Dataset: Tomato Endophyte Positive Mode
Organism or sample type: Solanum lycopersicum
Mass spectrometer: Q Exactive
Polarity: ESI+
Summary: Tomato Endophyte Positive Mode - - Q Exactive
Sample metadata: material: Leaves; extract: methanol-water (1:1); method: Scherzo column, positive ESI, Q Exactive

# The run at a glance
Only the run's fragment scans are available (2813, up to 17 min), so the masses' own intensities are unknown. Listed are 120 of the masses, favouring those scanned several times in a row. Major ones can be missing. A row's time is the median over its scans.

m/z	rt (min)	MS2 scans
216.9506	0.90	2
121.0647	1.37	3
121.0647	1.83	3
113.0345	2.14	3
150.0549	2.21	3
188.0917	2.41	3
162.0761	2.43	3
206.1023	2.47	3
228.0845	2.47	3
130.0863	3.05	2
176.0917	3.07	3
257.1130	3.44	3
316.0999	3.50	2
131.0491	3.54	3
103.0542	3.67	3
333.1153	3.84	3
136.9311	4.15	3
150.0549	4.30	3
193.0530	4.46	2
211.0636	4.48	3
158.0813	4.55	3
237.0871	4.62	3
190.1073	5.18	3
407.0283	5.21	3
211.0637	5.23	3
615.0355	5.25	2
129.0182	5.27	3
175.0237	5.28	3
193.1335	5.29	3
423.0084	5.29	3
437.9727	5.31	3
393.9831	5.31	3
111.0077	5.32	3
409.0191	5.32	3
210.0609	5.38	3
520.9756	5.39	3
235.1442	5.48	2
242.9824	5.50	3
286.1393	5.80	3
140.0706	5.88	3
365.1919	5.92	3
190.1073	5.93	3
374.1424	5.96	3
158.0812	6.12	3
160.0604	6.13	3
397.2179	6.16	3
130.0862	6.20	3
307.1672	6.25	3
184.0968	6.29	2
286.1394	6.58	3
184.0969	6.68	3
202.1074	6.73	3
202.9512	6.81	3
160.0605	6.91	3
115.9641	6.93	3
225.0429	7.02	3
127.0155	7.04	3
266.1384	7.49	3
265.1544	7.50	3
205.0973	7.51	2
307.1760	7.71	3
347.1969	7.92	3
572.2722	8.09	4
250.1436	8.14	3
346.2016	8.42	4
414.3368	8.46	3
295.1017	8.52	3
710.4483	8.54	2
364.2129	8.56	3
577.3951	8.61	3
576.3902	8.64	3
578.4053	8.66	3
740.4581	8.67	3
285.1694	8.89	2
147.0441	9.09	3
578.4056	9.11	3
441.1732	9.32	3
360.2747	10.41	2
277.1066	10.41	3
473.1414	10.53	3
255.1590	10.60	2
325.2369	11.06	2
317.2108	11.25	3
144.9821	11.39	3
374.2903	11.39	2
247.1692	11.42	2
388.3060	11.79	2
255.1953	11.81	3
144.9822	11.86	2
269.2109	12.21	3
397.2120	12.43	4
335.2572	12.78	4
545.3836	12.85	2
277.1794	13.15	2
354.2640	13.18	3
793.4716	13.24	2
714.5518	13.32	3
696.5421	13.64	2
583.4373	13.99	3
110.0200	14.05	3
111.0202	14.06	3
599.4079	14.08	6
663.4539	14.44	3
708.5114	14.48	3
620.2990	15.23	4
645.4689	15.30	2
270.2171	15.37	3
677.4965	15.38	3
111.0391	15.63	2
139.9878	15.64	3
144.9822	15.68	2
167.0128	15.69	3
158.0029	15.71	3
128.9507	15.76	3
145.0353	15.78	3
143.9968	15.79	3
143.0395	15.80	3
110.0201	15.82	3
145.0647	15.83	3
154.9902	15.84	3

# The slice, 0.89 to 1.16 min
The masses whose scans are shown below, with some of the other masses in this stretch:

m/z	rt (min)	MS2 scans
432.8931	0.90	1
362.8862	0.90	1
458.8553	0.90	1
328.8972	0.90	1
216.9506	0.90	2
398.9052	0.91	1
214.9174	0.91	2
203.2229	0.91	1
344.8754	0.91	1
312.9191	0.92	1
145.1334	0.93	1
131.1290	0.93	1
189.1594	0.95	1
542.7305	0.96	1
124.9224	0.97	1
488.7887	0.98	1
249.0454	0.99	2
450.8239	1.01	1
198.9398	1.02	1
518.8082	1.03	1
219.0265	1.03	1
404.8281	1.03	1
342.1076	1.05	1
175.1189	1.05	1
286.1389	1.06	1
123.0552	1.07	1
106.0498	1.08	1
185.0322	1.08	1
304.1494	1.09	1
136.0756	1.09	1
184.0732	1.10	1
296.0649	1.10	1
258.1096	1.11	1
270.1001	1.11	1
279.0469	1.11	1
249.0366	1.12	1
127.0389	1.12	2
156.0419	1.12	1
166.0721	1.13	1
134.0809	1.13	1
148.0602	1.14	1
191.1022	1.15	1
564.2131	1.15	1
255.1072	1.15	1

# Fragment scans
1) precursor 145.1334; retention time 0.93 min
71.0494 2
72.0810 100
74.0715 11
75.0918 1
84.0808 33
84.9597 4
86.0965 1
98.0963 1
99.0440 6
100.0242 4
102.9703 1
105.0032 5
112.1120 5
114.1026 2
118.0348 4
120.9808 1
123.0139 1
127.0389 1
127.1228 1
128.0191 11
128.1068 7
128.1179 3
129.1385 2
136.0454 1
Fragment formulas: 128.1068 C7H14NO+, 84.0808 C5H10N+, 72.0810 C4H10N+. Likely formula C7H16N2O ([M+H]+, ion C7H17N2O+).
Structure candidates for C7H16N2O [M+H]+, most likely first: 0.29 3-[(4-aminobutyl)amino]propanal, NCCCCNCCC=O; 0.06 1-(4-aminobutylamino)propan-2-one, CC(=O)CNCCCCN; 0.04 2-amino-N,N,3-trimethylbutanamide, CC(C)C(N)C(=O)N(C)C; 0.61 other

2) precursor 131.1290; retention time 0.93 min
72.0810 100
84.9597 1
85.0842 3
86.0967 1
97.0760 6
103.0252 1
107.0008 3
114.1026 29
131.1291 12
Likely formula C5H14N4 ([M+H]+, ion C5H15N4+).
Structure candidates for C5H14N4 [M+H]+, most likely first: 0.36 Agmatine, N=C(N)NCCCCN; 0.64 other

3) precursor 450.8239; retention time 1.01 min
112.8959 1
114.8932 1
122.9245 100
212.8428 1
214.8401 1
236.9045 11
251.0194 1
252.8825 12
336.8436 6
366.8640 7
Likely inorganic or metal-containing ion.

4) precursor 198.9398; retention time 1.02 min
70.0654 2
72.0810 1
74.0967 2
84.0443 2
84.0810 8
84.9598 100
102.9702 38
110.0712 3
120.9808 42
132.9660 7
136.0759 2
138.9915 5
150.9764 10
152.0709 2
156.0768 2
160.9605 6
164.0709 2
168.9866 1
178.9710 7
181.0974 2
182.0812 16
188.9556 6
Likely inorganic or metal-containing ion.

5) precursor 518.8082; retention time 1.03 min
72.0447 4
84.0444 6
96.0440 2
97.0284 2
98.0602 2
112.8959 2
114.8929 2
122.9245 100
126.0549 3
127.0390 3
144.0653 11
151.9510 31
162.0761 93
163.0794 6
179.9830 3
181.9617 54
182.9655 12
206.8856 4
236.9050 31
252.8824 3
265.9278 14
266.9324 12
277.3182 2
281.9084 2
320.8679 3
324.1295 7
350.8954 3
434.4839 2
Likely inorganic or metal-containing ion. A better scan would help confirm this.

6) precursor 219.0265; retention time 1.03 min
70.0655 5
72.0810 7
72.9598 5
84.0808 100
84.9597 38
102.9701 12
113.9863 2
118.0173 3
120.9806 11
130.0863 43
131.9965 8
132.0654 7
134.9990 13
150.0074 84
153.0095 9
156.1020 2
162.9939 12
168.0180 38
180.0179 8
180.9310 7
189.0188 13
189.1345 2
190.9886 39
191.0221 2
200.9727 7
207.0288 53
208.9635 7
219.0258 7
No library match. No confident formula.

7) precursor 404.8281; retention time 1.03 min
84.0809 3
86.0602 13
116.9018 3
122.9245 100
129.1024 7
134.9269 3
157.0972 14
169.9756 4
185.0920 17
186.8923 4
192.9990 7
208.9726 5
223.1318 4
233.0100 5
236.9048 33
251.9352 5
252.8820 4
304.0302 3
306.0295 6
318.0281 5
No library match. No confident formula. By mass alone: 157.0972 C7H13N2O2+, 129.1024 C6H13N2O+, 86.0602 C4H8NO+.

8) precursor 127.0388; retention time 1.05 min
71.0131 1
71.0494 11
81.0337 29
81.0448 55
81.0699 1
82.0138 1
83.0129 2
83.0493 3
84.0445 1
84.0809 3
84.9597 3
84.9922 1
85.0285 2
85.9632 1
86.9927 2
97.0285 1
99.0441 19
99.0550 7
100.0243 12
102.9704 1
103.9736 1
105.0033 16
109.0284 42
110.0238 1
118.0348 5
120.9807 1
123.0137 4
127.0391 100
The ion is C6H7O3+.

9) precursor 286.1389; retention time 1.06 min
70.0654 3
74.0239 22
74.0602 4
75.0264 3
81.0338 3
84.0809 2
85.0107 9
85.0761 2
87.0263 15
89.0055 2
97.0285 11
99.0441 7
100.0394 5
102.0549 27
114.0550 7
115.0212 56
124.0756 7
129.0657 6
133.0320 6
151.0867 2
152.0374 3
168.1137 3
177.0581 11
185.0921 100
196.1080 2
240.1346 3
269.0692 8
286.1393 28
Ion formula probably C12H20N3O5+. This ion alone may not settle the call.

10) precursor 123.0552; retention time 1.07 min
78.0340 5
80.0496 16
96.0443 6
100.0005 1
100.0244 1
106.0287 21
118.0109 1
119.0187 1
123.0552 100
The ion is C6H7N2O+.

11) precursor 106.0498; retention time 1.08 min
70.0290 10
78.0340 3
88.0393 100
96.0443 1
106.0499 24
Fragment formulas: 88.0393 C3H6NO2+, 70.0290 C3H4NO+. Likely SERINE, NC(CO)C(=O)O (C3H7NO3, [M+H]+).
Structure candidates for C3H7NO3 [M+H]+, most likely first: 0.75 SERINE, NC(CO)C(=O)O; 0.03 Isoserine, NCC(O)C(=O)O; 0.22 other

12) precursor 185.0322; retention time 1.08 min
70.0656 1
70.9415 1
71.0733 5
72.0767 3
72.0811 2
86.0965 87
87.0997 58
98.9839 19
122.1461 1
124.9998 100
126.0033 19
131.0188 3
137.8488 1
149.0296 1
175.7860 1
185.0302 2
Ion formula probably C5H10KN2O3+. This ion alone may not settle the call.

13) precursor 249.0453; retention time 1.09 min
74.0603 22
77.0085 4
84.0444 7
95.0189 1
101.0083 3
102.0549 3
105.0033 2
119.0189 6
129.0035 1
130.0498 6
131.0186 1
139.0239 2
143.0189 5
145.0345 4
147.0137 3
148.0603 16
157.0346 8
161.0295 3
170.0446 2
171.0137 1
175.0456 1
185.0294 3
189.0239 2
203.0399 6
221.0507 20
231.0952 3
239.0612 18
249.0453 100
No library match. No confident formula. Precursor loses CO to 221.0507, CH2O2 to 203.0399, CH2O2 + H2O to 185.0294.

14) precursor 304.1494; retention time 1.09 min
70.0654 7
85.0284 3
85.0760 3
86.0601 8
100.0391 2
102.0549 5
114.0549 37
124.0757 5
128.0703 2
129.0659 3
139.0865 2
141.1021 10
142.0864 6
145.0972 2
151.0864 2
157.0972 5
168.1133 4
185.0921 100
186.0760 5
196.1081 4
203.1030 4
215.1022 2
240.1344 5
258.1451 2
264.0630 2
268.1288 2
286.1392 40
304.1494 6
Likely Nicotianamine, NC(CCNC(CCN1CCC1C(=O)O)C(=O)O)C(=O)O (C12H21N3O6, [M+H]+).
Structure candidates for C12H21N3O6 [M+H]+, most likely first: 0.75 Nicotianamine, NC(CCNC(CCN1CCC1C(=O)O)C(=O)O)C(=O)O; 0.25 other

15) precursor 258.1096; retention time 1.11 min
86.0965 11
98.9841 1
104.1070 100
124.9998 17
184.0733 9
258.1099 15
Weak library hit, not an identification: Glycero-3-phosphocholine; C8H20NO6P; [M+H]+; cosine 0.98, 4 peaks. Tentative formulas, best first: C8H21NO6P+ 0.59; C10H21KNO4+ 0.08. By mass alone: 104.1070 C5H14NO+, 86.0965 C5H12N+. Commonly read as 104.1070 (choline), though other structures fit.

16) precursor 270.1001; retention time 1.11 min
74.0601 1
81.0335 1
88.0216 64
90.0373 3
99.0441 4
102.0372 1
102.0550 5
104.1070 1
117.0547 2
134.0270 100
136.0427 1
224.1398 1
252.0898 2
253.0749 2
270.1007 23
Likely formula C9H19NO6S ([M+H]+, ion C9H20NO6S+). Class: Carboxylic acids and derivatives.
Structure candidates for C9H19NO6S [M+H]+, most likely first: 0.18 NC(CCSCC(O)C(O)C(O)CO)C(=O)O (in silico); 0.82 other

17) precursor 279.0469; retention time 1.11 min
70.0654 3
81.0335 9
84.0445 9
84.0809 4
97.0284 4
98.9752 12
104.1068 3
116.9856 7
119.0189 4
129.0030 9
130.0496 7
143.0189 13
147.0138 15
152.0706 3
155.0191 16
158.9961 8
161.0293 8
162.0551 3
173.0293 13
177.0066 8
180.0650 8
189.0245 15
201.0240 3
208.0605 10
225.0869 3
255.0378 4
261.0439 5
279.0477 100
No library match. No confident formula. By mass alone: 130.0496 C5H8NO3+, 97.0284 C5H5O2+, 81.0335 C5H5O+, 70.0654 C4H8N+. Commonly read as 70.0654 (proline immonium), though other structures fit.

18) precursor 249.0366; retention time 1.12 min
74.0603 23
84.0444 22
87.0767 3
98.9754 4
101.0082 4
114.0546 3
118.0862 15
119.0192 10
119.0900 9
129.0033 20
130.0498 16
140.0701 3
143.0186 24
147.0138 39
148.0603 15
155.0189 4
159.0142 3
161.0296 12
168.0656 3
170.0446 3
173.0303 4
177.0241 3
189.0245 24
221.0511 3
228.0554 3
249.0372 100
Ion formula probably C10H10NaO6+. This ion alone may not settle the call. Much of the strong signal is not assigned to this ion.

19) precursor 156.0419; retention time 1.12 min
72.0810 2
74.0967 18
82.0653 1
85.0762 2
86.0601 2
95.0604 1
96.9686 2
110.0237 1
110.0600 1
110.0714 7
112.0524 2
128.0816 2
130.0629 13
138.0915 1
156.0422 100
Ion formula probably C5H11KNO2+. This ion alone may not settle the call.

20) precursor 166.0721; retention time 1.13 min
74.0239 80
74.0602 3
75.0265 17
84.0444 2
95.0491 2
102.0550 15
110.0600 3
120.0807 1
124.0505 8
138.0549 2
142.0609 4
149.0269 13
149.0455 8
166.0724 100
Assigned product ions: 149.0455 C6H5N4O+, 124.0505 C5H6N3O+. Likely formula C6H7N5O ([M+H]+, ion C6H8N5O+).

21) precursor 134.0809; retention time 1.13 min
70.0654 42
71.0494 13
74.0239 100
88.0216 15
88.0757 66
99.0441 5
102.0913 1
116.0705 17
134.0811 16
Peaks explained: 88.0757 C4H10NO+, 74.0239 C2H4NO2+. Likely formula C5H11NO3 ([M+H]+, ion C5H12NO3+). Class: Carboxylic acids and derivatives.
Structure candidates for C5H11NO3 [M+H]+, most likely first: 0.13 2-amino-4-hydroxypentanoic acid, CC(O)CC(N)C(=O)O; 0.04 CCC(O)C(N)C(=O)O; 0.04 2-Amino-4-hydroxy-3-methylbutanoic acid, CC(CO)C(N)C(=O)O; 0.04 NC(CCCO)C(=O)O; 0.75 other

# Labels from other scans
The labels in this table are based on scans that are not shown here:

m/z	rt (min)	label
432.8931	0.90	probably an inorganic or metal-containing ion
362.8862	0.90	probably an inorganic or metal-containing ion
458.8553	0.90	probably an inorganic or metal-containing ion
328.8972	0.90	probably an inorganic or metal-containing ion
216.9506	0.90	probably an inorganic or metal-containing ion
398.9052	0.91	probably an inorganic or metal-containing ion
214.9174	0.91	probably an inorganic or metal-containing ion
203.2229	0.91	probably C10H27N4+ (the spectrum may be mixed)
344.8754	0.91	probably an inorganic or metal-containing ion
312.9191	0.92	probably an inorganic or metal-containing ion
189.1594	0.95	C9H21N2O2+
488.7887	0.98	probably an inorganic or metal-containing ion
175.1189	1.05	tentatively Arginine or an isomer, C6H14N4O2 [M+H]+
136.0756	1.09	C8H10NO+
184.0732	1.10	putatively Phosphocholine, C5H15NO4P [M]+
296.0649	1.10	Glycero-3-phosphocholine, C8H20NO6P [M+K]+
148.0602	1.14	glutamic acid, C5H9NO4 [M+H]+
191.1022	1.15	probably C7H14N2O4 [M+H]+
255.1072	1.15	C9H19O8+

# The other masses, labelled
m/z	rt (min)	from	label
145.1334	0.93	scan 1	probably C7H16N2O [M+H]+
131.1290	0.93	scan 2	probably C5H14N4 [M+H]+
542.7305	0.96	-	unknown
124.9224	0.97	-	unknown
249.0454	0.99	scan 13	unknown
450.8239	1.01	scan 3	probably an inorganic or metal-containing ion
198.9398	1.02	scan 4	probably an inorganic or metal-containing ion
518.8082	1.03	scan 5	probably an inorganic or metal-containing ion
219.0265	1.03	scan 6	unknown
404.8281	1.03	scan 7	unknown
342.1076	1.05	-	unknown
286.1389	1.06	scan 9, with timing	probably [M+H-H2O]+ of the molecule that gives 304.1494 (likely Nicotianamine)
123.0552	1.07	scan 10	C6H7N2O+
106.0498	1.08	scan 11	likely SERINE, C3H7NO3 [M+H]+
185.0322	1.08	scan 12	tentatively C5H10KN2O3+
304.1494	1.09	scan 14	likely Nicotianamine, C12H21N3O6 [M+H]+
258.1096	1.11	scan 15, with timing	probably [M+H]+ of the molecule that gives 296.0649 (Glycero-3-phosphocholine)
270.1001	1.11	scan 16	probably C9H19NO6S [M+H]+
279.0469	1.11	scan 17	unknown
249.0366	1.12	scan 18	tentatively C10H10NaO6+ (the spectrum may be mixed)
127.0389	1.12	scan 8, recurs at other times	C6H7O3+ (perhaps background, or a peak's tail)
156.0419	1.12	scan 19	tentatively C5H11KNO2+
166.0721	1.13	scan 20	probably C6H7N5O [M+H]+
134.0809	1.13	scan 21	probably C5H11NO3 [M+H]+
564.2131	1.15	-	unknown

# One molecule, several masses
- At 1.09 min, 2 masses probably come from one molecule, likely Nicotianamine (C12H21N3O6): 304.1494 [M+H]+ and 286.1389 [M+H-H2O]+.
- At 1.10 min, 2 masses probably come from one molecule, Glycero-3-phosphocholine (C8H20NO6P): 296.0649 [M+K]+ and 258.1096 [M+H]+.